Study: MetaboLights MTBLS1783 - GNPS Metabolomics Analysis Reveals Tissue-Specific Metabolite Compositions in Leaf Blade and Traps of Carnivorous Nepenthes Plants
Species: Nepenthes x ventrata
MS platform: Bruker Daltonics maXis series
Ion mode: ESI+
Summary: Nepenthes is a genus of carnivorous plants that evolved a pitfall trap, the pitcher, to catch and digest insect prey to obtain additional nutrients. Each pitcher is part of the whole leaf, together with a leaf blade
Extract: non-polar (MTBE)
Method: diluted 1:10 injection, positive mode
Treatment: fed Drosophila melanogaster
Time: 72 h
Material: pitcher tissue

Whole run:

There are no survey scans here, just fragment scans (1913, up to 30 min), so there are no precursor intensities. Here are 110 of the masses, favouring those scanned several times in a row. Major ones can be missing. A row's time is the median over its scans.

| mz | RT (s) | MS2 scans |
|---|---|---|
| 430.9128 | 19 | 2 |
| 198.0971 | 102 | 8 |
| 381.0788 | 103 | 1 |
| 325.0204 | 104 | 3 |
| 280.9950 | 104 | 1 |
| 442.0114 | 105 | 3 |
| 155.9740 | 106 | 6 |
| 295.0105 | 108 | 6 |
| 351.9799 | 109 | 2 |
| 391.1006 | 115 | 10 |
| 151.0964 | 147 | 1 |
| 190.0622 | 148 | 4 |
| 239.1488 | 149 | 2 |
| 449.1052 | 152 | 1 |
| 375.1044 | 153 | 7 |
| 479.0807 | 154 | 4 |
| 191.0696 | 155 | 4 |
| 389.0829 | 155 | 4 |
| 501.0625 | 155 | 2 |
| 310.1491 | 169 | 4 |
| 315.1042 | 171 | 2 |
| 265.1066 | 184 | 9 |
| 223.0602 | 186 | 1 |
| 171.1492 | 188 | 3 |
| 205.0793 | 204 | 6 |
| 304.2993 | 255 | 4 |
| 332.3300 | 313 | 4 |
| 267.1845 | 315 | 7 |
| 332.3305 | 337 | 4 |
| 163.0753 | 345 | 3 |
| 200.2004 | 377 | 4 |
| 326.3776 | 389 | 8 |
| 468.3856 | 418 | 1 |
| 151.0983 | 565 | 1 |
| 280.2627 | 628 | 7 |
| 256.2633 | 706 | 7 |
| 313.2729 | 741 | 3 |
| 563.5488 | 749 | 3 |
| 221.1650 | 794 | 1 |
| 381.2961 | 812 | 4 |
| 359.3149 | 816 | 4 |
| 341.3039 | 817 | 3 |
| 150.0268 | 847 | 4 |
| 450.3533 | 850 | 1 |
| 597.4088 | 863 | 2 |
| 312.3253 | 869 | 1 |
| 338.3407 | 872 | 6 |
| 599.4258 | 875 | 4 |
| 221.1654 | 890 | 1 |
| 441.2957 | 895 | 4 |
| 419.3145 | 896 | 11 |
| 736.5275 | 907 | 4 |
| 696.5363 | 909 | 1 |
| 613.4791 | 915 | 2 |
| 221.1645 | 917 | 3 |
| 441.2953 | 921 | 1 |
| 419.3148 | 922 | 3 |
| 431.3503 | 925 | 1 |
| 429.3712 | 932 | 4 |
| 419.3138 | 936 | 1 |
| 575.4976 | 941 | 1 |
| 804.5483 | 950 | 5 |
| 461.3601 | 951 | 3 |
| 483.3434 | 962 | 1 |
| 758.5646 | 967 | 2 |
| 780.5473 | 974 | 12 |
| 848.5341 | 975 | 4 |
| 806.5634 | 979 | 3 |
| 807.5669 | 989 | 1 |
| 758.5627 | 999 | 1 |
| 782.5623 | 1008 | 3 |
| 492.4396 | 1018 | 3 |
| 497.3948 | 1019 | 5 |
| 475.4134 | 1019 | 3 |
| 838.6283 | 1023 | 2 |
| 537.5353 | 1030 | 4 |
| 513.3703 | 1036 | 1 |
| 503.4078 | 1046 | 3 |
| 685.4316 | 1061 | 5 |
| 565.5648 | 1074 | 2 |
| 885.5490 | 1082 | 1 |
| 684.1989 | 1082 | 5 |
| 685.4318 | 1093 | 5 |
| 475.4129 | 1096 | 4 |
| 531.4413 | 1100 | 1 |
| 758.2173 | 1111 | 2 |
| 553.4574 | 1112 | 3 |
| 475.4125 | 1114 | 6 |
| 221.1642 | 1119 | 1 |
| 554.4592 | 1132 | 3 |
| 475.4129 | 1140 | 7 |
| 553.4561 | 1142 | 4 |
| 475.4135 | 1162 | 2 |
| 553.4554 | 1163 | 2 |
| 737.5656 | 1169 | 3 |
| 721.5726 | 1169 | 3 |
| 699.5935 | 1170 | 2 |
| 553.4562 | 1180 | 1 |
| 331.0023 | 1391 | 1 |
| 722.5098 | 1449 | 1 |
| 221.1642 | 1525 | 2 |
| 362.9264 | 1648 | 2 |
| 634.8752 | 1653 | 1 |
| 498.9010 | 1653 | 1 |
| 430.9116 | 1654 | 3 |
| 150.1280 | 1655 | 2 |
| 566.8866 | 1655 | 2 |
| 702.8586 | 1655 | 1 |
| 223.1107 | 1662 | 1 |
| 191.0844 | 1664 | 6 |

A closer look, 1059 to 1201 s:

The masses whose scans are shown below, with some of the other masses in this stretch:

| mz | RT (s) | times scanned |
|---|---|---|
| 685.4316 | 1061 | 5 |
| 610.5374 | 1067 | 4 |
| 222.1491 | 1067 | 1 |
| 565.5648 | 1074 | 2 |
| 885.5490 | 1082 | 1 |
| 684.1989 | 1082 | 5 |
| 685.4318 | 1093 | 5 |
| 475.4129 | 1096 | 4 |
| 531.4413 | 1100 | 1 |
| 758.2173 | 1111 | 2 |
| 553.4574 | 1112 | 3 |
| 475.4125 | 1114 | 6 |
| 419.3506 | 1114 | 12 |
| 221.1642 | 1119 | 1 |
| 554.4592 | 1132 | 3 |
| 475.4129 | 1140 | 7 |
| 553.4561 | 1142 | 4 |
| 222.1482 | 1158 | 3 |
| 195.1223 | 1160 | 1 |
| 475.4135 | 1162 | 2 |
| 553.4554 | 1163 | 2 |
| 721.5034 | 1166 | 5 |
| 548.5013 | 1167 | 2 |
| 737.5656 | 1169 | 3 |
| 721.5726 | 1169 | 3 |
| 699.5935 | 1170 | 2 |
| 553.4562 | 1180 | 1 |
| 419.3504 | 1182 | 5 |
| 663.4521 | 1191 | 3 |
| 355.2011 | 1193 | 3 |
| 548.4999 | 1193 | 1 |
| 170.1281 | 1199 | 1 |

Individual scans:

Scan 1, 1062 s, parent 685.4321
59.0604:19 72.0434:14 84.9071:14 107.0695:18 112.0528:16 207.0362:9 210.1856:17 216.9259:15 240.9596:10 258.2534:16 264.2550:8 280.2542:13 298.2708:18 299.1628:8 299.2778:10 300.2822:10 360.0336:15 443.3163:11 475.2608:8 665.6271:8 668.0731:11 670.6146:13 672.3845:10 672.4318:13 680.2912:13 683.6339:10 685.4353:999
Composition C42H63NaO4P+; not identified further. This ion alone may not settle the call.

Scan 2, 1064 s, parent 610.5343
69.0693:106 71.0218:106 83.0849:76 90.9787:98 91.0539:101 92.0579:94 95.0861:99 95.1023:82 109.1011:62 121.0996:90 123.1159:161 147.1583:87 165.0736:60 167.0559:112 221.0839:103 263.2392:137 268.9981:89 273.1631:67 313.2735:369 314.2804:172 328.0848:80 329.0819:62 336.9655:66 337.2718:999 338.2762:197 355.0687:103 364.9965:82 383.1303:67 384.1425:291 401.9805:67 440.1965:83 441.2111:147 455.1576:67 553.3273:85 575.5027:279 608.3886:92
Small ions: 167.0559 C6H7N4O2+, 123.1159 C9H15+, 109.1011 C8H13+, 91.0539 C7H7+, 83.0849 C6H11+, 69.0693 C5H9+.

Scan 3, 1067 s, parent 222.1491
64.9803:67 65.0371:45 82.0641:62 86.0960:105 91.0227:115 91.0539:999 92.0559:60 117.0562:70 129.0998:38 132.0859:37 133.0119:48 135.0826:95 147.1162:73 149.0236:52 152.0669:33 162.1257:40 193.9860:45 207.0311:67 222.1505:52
Composition C13H20NO2+; not identified further. A better scan would help confirm this. Confidence 0.95.
Peaks: m/z 222.1505 C13H20NO2+ precursor; m/z 147.1162 C11H15+; m/z 91.0539 C7H7+; m/z 86.0960 C5H12N+; m/z 82.0641 C5H8N+

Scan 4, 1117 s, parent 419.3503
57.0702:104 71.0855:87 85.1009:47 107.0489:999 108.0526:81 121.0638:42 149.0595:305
Composition C27H47O3+; not identified further. Confidence 1.00. Likely class: Fatty Acyls.
Peaks: m/z 149.0595 C9H9O2+; m/z 121.0638 C8H9O+; m/z 107.0489 C7H7O+; m/z 85.1009 C6H13+; m/z 71.0855 C5H11+; m/z 57.0702 C4H9+

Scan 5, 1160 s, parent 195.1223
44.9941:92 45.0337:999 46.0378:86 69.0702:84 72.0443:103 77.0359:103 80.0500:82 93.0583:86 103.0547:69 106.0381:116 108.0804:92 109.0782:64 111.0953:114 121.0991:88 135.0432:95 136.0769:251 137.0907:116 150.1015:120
Tentative composition C8H19O5+. Confidence 0.52.
Peaks: m/z 69.0702 C5H9+; m/z 45.0337 C2H5O+

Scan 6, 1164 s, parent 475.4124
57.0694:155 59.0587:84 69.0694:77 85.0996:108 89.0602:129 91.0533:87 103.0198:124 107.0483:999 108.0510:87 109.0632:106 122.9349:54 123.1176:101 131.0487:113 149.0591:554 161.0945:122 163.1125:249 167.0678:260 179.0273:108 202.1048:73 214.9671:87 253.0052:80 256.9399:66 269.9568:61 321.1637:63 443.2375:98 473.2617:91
C31H55O3+; most likely C31H54O3 as [M+H]+. No structure assigned. Confidence 0.74. Likely class: Fatty Acyls.
Possible structures for C31H54O3 [M+H]+ (probability): octadecyl 3-(3-tert-butyl-4-hydroxyphenyl)propanoate, CCCCCCCCCCCCCCCCCCOC(=O)CCc1ccc(O)c(C(C)(C)C)c1 39%; tetradecyl 3-(3,5-ditert-butyl-4-hydroxyphenyl)propanoate, CCCCCCCCCCCCCCOC(=O)CCc1cc(C(C)(C)C)c(O)c(C(C)(C)C)c1 4%; none of these 57%
Peaks: m/z 149.0591 C9H9O2+; m/z 131.0487 C9H7O+; m/z 107.0483 C7H7O+; m/z 91.0533 C7H7+; m/z 69.0694 C5H9+; m/z 57.0694 C4H9+

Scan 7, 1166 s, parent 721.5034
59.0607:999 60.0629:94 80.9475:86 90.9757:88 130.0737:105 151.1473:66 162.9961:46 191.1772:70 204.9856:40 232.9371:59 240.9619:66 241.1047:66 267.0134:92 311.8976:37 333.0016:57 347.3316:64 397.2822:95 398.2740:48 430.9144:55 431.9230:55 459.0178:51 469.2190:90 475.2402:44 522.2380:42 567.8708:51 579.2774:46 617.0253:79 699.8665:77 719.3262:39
Small ions: 151.1473 C11H19+, 59.0607 C2H7N2+.

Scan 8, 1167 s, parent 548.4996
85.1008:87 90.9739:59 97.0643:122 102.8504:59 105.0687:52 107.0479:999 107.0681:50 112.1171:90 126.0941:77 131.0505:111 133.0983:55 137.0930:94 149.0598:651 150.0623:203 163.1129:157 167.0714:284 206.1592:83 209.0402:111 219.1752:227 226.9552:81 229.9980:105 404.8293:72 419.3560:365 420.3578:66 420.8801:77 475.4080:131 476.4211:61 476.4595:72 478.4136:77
Tentative composition C35H66NO3+. A better scan would help confirm this. Confidence 0.66.
Possible structures for C35H62O3 [M+NH4]+ (probability): Irganox 1076, CCCCCCCCCCCCCCCCCCOC(=O)CCc1cc(C(C)(C)C)c(O)c(C(C)(C)C)c1 20%; 3-(4-hydroxyphenyl)propyl hexacosanoate, CCCCCCCCCCCCCCCCCCCCCCCCCC(=O)OCCCc1ccc(O)cc1 6%; hexacosyl 3-(4-hydroxyphenyl)propanoate, CCCCCCCCCCCCCCCCCCCCCCCCCCOC(=O)CCc1ccc(O)cc1 4%; none of these 70%
Peaks: m/z 149.0598 C9H9O2+; m/z 107.0479 C7H7O+; m/z 105.0687 C8H9+; m/z 97.0643 C6H9O+; m/z 85.1008 C6H13+

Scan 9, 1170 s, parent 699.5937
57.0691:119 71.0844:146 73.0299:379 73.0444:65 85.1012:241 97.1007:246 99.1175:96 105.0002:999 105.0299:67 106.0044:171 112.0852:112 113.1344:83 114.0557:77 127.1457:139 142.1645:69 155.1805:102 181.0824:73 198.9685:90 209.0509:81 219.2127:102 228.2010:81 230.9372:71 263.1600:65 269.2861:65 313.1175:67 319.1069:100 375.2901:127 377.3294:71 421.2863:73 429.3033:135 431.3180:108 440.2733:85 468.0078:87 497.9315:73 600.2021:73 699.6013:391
C42H83O5S+; most likely C42H82O5S as [M+H]+. No structure assigned. A better scan would help confirm this. Confidence 0.82.
Peaks: m/z 699.6013 C42H83O5S+ precursor; m/z 431.3180 C24H47O4S+; m/z 429.3033 C24H45O4S+; m/z 375.2901 C24H39O3+; m/z 105.0002 C3H5O2S+; m/z 99.1175 C7H15+; m/z 97.1007 C7H13+; m/z 85.1012 C6H13+; m/z 71.0844 C5H11+; m/z 57.0691 C4H9+

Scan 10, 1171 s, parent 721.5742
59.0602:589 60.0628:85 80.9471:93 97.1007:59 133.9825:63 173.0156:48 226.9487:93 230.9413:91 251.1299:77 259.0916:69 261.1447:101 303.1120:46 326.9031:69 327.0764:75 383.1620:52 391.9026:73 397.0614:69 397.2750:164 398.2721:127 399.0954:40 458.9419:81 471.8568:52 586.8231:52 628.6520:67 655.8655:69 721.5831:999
Elutes with scan 9, and the two masses fit one molecule, C42H82O5S, as [M+H]+ there and [M+Na]+ here. From this scan alone: Small ions: 97.1007 C7H13+, 59.0602 C2H7N2+.

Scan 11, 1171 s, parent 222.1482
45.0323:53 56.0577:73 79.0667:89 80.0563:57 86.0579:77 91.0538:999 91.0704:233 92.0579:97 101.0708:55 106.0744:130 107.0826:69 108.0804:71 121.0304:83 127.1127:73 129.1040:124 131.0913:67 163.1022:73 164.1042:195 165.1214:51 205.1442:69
Tentative composition C13H20NO2+. Confidence 0.81.
Peaks: m/z 108.0804 C7H10N+; m/z 91.0538 C7H7+

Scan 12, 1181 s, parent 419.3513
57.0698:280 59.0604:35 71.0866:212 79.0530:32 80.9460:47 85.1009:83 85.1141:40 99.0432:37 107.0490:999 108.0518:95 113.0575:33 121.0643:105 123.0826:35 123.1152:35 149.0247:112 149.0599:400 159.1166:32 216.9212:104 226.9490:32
C27H47O3+; most likely C27H46O3 as [M+H]+. No structure assigned. Confidence 0.95. Likely class: Fatty Acyls.
Possible structures for C27H46O3 [M+H]+ (probability): octadecyl 3-(4-hydroxyphenyl)propanoate, CCCCCCCCCCCCCCCCCCOC(=O)CCc1ccc(O)cc1 29%; none of these 71%
Peaks: m/z 149.0599 C9H9O2+; m/z 121.0643 C8H9O+; m/z 107.0490 C7H7O+; m/z 85.1009 C6H13+; m/z 57.0698 C4H9+

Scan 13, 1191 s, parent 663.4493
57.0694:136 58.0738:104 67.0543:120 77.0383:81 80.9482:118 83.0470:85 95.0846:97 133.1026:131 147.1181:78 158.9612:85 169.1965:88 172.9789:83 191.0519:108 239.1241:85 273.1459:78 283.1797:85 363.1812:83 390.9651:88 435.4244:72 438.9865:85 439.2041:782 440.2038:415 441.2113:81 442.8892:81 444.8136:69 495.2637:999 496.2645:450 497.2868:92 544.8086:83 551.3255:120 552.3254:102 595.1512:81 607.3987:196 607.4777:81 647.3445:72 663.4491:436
C42H64O4P+; most likely C42H63O4P as [M+H]+. No structure assigned. A better scan would help confirm this. Confidence 0.76.
Possible structures for C42H63O4P [M+H]+ (probability): Tris(2,4-di-tert-butylphenyl)phosphate, CC(C)(C)c1ccc(OP(=O)(Oc2ccc(C(C)(C)C)cc2C(C)(C)C)Oc2ccc(C(C)(C)C)cc2C(C)(C)C)c(C(C)(C)C)c1 38%; tris(2,6-ditert-butylphenyl) phosphate, CC(C)(C)c1cccc(C(C)(C)C)c1OP(=O)(Oc1c(C(C)(C)C)cccc1C(C)(C)C)Oc1c(C(C)(C)C)cccc1C(C)(C)C 12%; tris(2,5-ditert-butylphenyl) phosphate, CC(C)(C)c1ccc(C(C)(C)C)c(OP(=O)(Oc2cc(C(C)(C)C)ccc2C(C)(C)C)Oc2cc(C(C)(C)C)ccc2C(C)(C)C)c1 4%; tris(2,3-ditert-butylphenyl) phosphate, CC(C)(C)c1cccc(OP(=O)(Oc2cccc(C(C)(C)C)c2C(C)(C)C)Oc2cccc(C(C)(C)C)c2C(C)(C)C)c1C(C)(C)C 4%; none of these 42%
Peaks: m/z 663.4491 C42H64O4P+ precursor; m/z 551.3255 C34H48O4P+; m/z 495.2637 C30H40O4P+; m/z 439.2041 C26H32O4P+; m/z 95.0846 C7H11+; m/z 77.0383 C6H5+; m/z 67.0543 C5H7+; m/z 57.0694 C4H9+

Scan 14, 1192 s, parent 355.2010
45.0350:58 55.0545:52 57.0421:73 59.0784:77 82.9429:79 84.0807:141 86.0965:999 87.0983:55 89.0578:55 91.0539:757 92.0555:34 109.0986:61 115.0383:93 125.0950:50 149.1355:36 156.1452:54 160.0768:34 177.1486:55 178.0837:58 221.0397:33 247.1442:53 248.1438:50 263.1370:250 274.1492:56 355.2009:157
Tentative composition C21H27N2O3+. A better scan would help confirm this. Confidence 0.74.
Peaks: m/z 355.2009 C21H27N2O3+ precursor; m/z 248.1438 C18H18N+; m/z 247.1442 C14H19N2O2+; m/z 177.1486 C9H21O3+; m/z 125.0950 C8H13O+; m/z 115.0383 C5H7O3+; m/z 91.0539 C7H7+; m/z 86.0965 C5H12N+; m/z 84.0807 C5H10N+; m/z 55.0545 C4H7+

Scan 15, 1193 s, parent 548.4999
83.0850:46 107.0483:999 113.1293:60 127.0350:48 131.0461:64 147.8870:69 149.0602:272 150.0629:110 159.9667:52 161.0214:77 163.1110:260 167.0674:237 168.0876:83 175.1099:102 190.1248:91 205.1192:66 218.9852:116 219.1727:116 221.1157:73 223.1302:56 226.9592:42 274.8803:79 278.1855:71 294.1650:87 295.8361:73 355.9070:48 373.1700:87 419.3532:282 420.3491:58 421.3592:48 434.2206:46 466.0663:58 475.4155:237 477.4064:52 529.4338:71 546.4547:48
Tentative composition C35H66NO3+. A better scan would help confirm this. Confidence 0.79.
Possible structures for C35H62O3 [M+NH4]+ (probability): Irganox 1076, CCCCCCCCCCCCCCCCCCOC(=O)CCc1cc(C(C)(C)C)c(O)c(C(C)(C)C)c1 30%; hexacosyl 3-(4-hydroxyphenyl)propanoate, CCCCCCCCCCCCCCCCCCCCCCCCCCOC(=O)CCc1ccc(O)cc1 15%; none of these 55%
Peaks: m/z 475.4155 C31H55O3+; m/z 163.1110 C11H15O+; m/z 149.0602 C9H9O2+; m/z 107.0483 C7H7O+; m/z 83.0850 C6H11+

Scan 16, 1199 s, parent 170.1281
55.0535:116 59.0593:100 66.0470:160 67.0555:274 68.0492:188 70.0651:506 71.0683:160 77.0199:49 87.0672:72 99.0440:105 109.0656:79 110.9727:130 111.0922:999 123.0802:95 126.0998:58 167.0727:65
C8H16N3O+; most likely C8H15N3O as [M+H]+. No structure assigned. Confidence 0.75.
Possible structures for C8H15N3O [M+H]+ (probability): 1-(3-amino-3,8-diazabicyclo[3.2.1]octan-8-yl)ethanone, CC(=O)N1C2CCC1CN(N)C2 25%; N'-(5,5-dimethyl-3,4-dihydropyrrol-2-yl)acetohydrazide, CC(=O)NNC1=NC(C)(C)CC1 7%; N-[(1-methylpiperidin-4-ylidene)amino]acetamide, CC(=O)NN=C1CCN(C)CC1 4%; none of these 64%
Peaks: m/z 111.0922 C6H11N2+; m/z 70.0651 C4H8N+; m/z 68.0492 C4H6N+; m/z 59.0593 C2H7N2+; m/z 55.0535 C4H7+

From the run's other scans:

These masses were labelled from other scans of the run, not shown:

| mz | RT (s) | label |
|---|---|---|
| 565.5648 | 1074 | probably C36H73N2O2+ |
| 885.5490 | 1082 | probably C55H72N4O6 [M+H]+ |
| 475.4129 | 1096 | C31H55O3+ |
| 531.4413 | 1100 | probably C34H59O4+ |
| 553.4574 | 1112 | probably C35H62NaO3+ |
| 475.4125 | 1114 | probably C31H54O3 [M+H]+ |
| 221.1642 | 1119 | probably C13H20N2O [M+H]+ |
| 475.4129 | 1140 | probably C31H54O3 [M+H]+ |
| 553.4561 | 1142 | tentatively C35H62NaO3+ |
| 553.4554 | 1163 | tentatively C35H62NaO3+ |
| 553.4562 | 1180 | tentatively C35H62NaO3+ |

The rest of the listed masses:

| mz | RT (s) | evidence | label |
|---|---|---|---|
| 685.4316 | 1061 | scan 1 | probably C42H63NaO4P+ |
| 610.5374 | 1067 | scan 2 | unknown |
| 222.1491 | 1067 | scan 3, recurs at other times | probably C13H20NO2+ (perhaps background, or a peak's tail) |
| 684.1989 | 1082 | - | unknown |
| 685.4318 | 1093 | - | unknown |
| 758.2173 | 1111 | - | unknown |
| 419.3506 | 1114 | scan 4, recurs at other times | C27H47O3+ (perhaps background, or a peak's tail) |
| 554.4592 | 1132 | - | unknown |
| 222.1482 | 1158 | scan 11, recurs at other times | tentatively C13H20NO2+ (perhaps background, or a peak's tail) |
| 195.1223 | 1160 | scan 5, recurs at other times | tentatively C8H19O5+ (perhaps background, or a peak's tail) |
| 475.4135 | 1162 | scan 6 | probably C31H54O3 [M+H]+ |
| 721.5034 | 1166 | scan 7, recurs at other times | unknown (perhaps background, or a peak's tail) |
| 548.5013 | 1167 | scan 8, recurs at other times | tentatively C35H66NO3+ (perhaps background, or a peak's tail) |
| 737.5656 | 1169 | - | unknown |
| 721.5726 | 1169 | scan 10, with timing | probably [M+Na]+ of the molecule that gives 699.5935 (C42H82O5S) |
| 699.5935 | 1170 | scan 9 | probably C42H82O5S [M+H]+ |
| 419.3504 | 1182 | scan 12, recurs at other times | probably C27H46O3 [M+H]+ (perhaps background, or a peak's tail) |
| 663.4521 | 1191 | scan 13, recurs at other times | probably C42H63O4P [M+H]+ (perhaps background, or a peak's tail) |
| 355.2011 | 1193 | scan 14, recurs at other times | tentatively C21H27N2O3+ (perhaps background, or a peak's tail) |
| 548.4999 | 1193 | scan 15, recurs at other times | tentatively C35H66NO3+ (perhaps background, or a peak's tail) |
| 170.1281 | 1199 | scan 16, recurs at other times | probably C8H15N3O [M+H]+ (perhaps background, or a peak's tail) |

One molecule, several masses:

- At 1170 s, 2 masses probably come from one molecule, C42H82O5S: 699.5935 [M+H]+ and 721.5726 [M+Na]+.